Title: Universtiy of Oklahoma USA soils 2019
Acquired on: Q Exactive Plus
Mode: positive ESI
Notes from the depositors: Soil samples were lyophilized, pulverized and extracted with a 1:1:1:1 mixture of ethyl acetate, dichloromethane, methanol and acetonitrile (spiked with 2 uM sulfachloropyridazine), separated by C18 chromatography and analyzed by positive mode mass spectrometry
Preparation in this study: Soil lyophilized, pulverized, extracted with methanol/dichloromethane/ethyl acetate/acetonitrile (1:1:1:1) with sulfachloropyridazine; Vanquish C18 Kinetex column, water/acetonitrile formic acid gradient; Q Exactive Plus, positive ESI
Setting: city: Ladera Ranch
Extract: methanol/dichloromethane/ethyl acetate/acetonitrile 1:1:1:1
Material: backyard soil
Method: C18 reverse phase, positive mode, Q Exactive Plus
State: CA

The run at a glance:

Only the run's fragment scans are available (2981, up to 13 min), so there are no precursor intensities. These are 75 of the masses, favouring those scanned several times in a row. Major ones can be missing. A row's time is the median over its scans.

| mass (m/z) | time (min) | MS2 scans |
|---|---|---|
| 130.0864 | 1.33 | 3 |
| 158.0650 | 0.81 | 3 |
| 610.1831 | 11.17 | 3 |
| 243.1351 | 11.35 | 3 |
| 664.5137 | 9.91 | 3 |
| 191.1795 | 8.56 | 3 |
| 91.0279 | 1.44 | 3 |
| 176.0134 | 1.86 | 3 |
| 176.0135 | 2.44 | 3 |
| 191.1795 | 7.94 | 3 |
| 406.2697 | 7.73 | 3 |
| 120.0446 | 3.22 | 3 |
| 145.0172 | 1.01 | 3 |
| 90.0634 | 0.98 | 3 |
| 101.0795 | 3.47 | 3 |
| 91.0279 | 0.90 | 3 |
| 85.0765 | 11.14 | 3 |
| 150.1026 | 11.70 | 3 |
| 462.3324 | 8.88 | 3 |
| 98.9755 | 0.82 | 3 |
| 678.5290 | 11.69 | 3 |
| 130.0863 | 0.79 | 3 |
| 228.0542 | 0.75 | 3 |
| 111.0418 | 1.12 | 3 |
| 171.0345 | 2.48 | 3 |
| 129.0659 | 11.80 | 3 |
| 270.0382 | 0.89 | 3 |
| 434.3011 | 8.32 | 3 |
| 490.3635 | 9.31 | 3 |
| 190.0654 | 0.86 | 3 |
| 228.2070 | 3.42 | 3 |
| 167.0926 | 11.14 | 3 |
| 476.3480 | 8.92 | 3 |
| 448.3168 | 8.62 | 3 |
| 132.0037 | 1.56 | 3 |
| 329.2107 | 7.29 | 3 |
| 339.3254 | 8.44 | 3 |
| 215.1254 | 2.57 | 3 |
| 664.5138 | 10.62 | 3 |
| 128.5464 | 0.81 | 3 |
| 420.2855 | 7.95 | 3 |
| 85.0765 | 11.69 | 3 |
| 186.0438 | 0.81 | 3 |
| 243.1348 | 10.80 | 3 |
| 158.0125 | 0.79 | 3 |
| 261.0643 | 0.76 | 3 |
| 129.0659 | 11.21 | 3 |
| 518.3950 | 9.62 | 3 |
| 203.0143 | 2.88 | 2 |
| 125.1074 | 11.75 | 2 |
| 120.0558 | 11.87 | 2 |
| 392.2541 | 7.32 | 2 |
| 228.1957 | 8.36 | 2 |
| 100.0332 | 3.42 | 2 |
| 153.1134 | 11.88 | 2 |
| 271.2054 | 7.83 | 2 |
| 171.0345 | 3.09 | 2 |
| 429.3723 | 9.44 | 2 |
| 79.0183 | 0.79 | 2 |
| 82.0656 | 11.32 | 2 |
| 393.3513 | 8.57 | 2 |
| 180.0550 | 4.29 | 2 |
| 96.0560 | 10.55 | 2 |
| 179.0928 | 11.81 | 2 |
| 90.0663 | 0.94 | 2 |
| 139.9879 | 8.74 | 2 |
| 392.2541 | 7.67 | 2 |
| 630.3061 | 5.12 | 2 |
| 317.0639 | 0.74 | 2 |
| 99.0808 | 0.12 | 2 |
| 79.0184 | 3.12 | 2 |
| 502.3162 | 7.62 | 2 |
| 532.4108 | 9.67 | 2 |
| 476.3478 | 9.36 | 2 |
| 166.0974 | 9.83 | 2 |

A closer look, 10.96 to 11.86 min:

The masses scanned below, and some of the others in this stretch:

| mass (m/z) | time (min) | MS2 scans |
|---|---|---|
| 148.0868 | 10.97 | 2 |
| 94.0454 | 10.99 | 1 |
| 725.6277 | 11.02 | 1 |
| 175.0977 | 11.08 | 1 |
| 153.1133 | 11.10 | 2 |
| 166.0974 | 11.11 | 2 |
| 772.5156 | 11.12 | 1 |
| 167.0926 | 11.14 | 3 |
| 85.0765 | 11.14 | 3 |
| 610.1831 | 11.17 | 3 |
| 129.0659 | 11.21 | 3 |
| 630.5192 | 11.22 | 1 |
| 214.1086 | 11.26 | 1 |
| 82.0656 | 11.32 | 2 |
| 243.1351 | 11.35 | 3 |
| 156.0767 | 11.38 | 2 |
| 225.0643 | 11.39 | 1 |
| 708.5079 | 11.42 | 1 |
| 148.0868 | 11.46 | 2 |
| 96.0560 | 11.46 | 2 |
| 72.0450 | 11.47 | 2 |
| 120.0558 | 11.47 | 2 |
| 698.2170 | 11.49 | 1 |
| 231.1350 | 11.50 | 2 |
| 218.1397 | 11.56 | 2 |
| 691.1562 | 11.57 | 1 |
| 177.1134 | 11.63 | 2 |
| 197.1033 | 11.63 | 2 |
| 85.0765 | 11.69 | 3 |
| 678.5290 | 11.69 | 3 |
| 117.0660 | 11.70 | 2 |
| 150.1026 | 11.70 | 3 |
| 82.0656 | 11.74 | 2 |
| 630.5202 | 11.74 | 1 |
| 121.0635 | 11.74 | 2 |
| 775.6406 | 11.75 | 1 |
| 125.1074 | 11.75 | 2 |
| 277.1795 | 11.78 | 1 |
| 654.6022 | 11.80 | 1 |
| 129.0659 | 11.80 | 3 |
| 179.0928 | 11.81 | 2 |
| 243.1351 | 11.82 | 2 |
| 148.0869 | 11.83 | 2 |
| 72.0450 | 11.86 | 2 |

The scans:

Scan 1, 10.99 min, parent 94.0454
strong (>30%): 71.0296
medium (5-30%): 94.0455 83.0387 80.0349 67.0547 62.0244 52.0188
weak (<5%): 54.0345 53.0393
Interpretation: No annotation.

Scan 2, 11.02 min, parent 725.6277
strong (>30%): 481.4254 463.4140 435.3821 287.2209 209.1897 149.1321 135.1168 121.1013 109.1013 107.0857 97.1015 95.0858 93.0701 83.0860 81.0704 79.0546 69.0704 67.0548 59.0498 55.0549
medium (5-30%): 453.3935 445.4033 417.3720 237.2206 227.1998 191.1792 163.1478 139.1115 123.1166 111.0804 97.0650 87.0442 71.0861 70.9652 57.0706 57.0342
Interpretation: Tentative formulas, best first: C44H85O7+ 0.87. Top candidate: [M+H]+ of C44H84O7. If C44H85O7+: assigned ions: 481.4254 C30H57O4+, 463.4140 C30H55O3+, 453.3935 C28H53O4+, 435.3821 C28H51O3+, 287.2209 C16H31O4+, 237.2206 C16H29O+, 227.1998 C14H27O2+, 209.1897 C14H25O+, 191.1792 C14H23+, 163.1478 C12H19+, 149.1321 C11H17+, 139.1115 C9H15O+, 135.1168 C10H15+, 123.1166 C9H15+, 121.1013 C9H13+, 111.0804 C7H11O+, 109.1013 C8H13+, 107.0857 C8H11+, 97.1015 C7H13+, 97.0650 C6H9O+, 95.0858 C7H11+, 93.0701 C7H9+, 87.0442 C4H7O2+, 83.0860 C6H11+, 81.0704 C6H9+, 79.0546 C6H7+, 71.0861 C5H11+, 69.0704 C5H9+, 67.0548 C5H7+, 59.0498 C3H7O+, 57.0706 C4H9+, 57.0342 C3H5O+, 55.0549 C4H7+.

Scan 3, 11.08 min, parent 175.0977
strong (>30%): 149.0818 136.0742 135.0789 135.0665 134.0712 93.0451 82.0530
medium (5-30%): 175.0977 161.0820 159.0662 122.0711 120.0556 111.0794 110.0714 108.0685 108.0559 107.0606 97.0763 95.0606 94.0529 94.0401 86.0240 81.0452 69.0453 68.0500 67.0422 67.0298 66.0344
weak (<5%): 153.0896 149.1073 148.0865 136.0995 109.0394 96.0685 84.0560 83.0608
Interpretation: Ion formula C9H11N4+; adduct and structure open.
Peak formulas, by exact mass:
- 175.0977 = precursor
- 161.0820 = C8H9N4+ loss of CH2
- 159.0662 = C8H7N4+ loss of CH4
- 149.0818 = C7H9N4+ loss of C2H2
- 136.0742 = C6H8N4+•
- 135.0789 = C7H9N3+•
- 135.0665 = C6H7N4+ loss of C3H4
- 134.0712 = C7H8N3+ loss of C2H3N
- 122.0711 = C6H8N3+ loss of C3H3N
- 120.0556 = C6H6N3+ loss of C3H5N
- 110.0714 = C5H8N3+ loss of C4H3N
- 108.0559 = C5H6N3+ loss of C4H5N
- 107.0606 = C6H7N2+ loss of C3H4N2
- 97.0763 = C5H9N2+ loss of C4H2N2
- 95.0606 = C5H7N2+ loss of C4H4N2
- 94.0529 = C5H6N2+•
- 94.0401 = C4H4N3+ loss of C5H7N
- 93.0451 = C5H5N2+ loss of C4H6N2
- 81.0452 = C4H5N2+ loss of C5H6N2
- 69.0453 = C3H5N2+
- 68.0500 = C4H6N+
- 67.0298 = C3H3N2+
- 66.0344 = C4H4N+

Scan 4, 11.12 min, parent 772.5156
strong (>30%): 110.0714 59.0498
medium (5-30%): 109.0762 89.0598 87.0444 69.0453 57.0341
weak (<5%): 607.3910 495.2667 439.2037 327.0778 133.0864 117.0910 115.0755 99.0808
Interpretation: Small ions: 110.0714 C5H8N3+, 109.0762 C6H9N2+, 89.0598 C4H9O2+, 87.0444 C4H7O2+, 69.0453 C3H5N2+, 59.0498 C3H7O+, 57.0341 C3H5O+.

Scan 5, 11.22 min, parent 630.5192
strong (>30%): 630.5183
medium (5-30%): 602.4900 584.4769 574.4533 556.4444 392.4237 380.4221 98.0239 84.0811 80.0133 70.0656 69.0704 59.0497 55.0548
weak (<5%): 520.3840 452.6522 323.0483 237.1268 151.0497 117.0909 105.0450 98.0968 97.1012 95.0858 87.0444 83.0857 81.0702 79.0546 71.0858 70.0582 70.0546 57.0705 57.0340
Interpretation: Neutral losses: C2H4 to 602.4900, C2H6O to 584.4769. Small ions: 117.0909 C6H13O2+, 105.0450 C6H5N2+, 98.0968 C6H12N+, 98.0239 C4H4NO2+, 97.1012 C7H13+, 95.0858 C7H11+, 87.0444 C4H7O2+, 84.0811 C5H10N+, 83.0857 C6H11+, 81.0702 C6H9+, 80.0133 C4H2NO+, 79.0546 C6H7+, 71.0858 C5H11+, 70.0656 C4H8N+, 69.0704 C5H9+, 59.0497 C3H7O+, 57.0705 C4H9+, 57.0340 C3H5O+, 55.0548 C4H7+.

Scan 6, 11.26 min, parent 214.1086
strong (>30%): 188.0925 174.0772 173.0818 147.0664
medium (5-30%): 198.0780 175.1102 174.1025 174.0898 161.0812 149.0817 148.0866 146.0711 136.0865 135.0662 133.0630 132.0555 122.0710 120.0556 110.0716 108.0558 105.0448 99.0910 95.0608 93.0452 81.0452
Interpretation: Ion formula probably C11H12N5+. This spectrum alone may not be enough to confirm it.
Peak formulas, by exact mass:
- 198.0780 = C10H8N5+ loss of CH4
- 188.0925 = C9H10N5+ loss of C2H2
- 174.1025 = C10H12N3+ loss of CN2
- 174.0898 = C9H10N4+•
- 174.0772 = C8H8N5+ loss of C3H4
- 173.0818 = C9H9N4+ loss of C2H3N
- 149.0817 = C7H9N4+ loss of C4H3N
- 148.0866 = C8H10N3+ loss of C3H2N2
- 147.0664 = C7H7N4+ loss of C4H5N
- 146.0711 = C8H8N3+ loss of C3H4N2
- 136.0865 = C7H10N3+ loss of C4H2N2
- 135.0662 = C6H7N4+ loss of C5H5N
- 133.0630 = C7H7N3+•
- 132.0555 = C7H6N3+ loss of C4H6N2
- 122.0710 = C6H8N3+ loss of C5H4N2
- 120.0556 = C6H6N3+ loss of C5H6N2
- 110.0716 = C5H8N3+
- 108.0558 = C5H6N3+
- 105.0448 = C6H5N2+
- 95.0608 = C5H7N2+
- 93.0452 = C5H5N2+
- 81.0452 = C4H5N2+

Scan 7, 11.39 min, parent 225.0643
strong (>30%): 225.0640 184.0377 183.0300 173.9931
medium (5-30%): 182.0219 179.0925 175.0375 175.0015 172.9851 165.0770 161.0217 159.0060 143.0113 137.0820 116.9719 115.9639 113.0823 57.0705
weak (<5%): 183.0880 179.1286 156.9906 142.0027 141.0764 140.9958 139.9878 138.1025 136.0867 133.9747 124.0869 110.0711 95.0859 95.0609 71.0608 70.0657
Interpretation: Small ions: 137.0820 C6H9N4+, 113.0823 C4H9N4+, 57.0705 C4H9+.

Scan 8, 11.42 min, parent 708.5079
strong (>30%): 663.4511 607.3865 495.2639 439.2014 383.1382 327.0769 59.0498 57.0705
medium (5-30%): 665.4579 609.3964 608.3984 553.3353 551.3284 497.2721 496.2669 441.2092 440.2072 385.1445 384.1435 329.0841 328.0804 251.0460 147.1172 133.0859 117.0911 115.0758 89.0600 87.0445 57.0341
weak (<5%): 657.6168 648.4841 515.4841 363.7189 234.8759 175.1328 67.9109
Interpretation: Neutral losses: C2H7N to 663.4511. Small ions: 147.1172 C11H15+, 133.0859 C6H13O3+, 117.0911 C6H13O2+, 115.0758 C6H11O2+, 89.0600 C4H9O2+, 87.0445 C4H7O2+, 59.0498 C3H7O+, 57.0705 C4H9+, 57.0341 C3H5O+.

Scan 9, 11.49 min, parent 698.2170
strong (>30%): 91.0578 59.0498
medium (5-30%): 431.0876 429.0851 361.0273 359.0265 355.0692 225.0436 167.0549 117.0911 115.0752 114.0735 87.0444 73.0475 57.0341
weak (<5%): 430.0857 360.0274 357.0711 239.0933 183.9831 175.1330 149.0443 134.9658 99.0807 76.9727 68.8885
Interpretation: Small ions: 117.0911 C6H13O2+, 115.0752 C6H11O2+, 87.0444 C4H7O2+, 59.0498 C3H7O+, 57.0341 C3H5O+.

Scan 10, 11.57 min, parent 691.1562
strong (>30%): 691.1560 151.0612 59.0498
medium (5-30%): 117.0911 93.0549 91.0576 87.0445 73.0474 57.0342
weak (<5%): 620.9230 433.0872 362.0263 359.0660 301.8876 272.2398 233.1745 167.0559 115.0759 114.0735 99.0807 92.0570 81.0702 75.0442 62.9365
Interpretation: Small ions: 151.0612 C6H7N4O+, 117.0911 C6H13O2+, 93.0549 C3H9O3+, 87.0445 C4H7O2+, 81.0702 C6H9+, 75.0442 C3H7O2+, 59.0498 C3H7O+.

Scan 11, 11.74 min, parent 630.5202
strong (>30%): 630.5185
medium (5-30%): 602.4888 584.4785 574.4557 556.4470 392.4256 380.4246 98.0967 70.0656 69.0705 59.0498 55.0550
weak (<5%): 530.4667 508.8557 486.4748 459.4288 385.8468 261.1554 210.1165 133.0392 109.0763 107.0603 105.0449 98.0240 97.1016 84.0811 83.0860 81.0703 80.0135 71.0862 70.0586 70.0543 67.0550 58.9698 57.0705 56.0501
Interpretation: Tentative formulas, best first: C38H68N3O4+ 0.43. Neutral losses: C2H4 to 602.4888, C2H6O to 584.4785. Small ions: 109.0763 C6H9N2+, 107.0603 C6H7N2+, 105.0449 C6H5N2+, 98.0967 C6H12N+, 98.0240 C4H4NO2+, 97.1016 C7H13+, 84.0811 C5H10N+, 83.0860 C6H11+, 81.0703 C6H9+, 80.0135 C4H2NO+, 71.0862 C5H11+, 70.0656 C4H8N+, 69.0705 C5H9+, 59.0498 C3H7O+, 57.0705 C4H9+, 56.0501 C3H6N+.

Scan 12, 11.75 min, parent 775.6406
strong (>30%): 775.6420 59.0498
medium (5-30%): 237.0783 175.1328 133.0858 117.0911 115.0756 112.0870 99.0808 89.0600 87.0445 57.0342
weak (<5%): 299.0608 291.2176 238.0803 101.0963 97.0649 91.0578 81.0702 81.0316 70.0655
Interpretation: Small ions: 133.0858 C6H13O3+, 117.0911 C6H13O2+, 115.0756 C6H11O2+, 112.0870 C5H10N3+, 99.0808 C6H11O+, 89.0600 C4H9O2+, 87.0445 C4H7O2+, 59.0498 C3H7O+, 57.0342 C3H5O+.

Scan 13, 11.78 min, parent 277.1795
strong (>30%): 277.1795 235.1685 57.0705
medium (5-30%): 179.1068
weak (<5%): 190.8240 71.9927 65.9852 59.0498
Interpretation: Ion formula C17H25O3+; adduct and structure open.

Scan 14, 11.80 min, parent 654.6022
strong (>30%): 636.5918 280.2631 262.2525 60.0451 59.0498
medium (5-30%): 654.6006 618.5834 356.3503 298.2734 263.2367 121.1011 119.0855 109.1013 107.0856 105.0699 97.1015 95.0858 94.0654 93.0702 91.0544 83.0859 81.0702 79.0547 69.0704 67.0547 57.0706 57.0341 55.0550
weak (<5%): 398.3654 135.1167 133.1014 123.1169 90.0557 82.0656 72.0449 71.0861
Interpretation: Likely formula C40H79NO5 ([M+H]+, ion C40H80NO5+). Class: Sphingolipids.
Peak formulas, by exact mass:
- 654.6006 = precursor
- 636.5918 = C40H78NO4+ loss of H2O
- 618.5834 = C40H76NO3+ loss of 2 H2O
- 298.2734 = C18H36NO2+
- 280.2631 = C18H34NO+
- 263.2367 = C18H31O+
- 262.2525 = C18H32N+
- 135.1167 = C10H15+
- 121.1011 = C9H13+
- 119.0855 = C9H11+
- 109.1013 = C8H13+
- 107.0856 = C8H11+
- 105.0699 = C8H9+
- 97.1015 = C7H13+
- 95.0858 = C7H11+
- 94.0654 = C6H8N+
- 93.0702 = C7H9+
- 91.0544 = C7H7+
- 83.0859 = C6H11+
- 81.0702 = C6H9+
- 79.0547 = C6H7+
- 69.0704 = C5H9+
- 67.0547 = C5H7+
- 60.0451 = C2H6NO+
- 59.0498 = C3H7O+
- 57.0706 = C4H9+
- 57.0341 = C3H5O+
- 55.0550 = C4H7+

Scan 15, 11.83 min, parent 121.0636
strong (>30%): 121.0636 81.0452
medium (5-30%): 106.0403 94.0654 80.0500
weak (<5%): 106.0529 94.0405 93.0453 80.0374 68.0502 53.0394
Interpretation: Small ions: 106.0403 C5H4N3+, 81.0452 C4H5N2+, 80.0500 C5H6N+.

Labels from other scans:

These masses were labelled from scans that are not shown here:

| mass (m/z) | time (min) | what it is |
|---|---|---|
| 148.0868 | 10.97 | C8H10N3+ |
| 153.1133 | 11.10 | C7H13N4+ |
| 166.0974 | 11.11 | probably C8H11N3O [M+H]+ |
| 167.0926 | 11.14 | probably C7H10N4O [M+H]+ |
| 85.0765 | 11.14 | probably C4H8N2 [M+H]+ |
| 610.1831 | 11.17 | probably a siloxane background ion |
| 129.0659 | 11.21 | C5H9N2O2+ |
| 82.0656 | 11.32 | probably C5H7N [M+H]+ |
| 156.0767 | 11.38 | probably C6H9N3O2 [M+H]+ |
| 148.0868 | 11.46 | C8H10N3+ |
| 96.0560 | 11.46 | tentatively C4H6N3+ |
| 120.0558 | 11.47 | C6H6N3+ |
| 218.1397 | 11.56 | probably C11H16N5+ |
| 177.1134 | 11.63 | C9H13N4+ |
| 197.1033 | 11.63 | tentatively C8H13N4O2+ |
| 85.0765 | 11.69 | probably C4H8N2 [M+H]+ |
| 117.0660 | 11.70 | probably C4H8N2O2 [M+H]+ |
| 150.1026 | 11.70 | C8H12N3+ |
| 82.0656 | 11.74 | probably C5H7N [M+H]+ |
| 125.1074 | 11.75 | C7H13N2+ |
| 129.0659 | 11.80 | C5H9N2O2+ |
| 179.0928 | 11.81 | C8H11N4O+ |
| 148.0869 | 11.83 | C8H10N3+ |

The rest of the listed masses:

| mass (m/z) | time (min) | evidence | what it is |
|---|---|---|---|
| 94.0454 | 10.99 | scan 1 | unknown |
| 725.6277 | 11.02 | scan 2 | unknown |
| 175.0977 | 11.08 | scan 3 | C9H11N4+ |
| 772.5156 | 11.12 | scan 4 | unknown |
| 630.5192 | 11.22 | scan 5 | unknown |
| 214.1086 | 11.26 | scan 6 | tentatively C11H12N5+ |
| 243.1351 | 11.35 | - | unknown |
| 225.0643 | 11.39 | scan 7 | unknown |
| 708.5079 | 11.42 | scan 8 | unknown |
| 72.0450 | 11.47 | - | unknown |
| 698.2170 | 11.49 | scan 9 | unknown |
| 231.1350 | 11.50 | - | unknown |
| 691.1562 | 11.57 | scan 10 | unknown |
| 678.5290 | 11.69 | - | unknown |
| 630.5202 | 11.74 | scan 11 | unknown |
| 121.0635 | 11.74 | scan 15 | unknown |
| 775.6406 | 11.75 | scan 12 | unknown |
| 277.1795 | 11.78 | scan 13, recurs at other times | probably C17H25O3+ (perhaps background, or a peak's tail) |
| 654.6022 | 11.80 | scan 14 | probably C40H79NO5 [M+H]+ |
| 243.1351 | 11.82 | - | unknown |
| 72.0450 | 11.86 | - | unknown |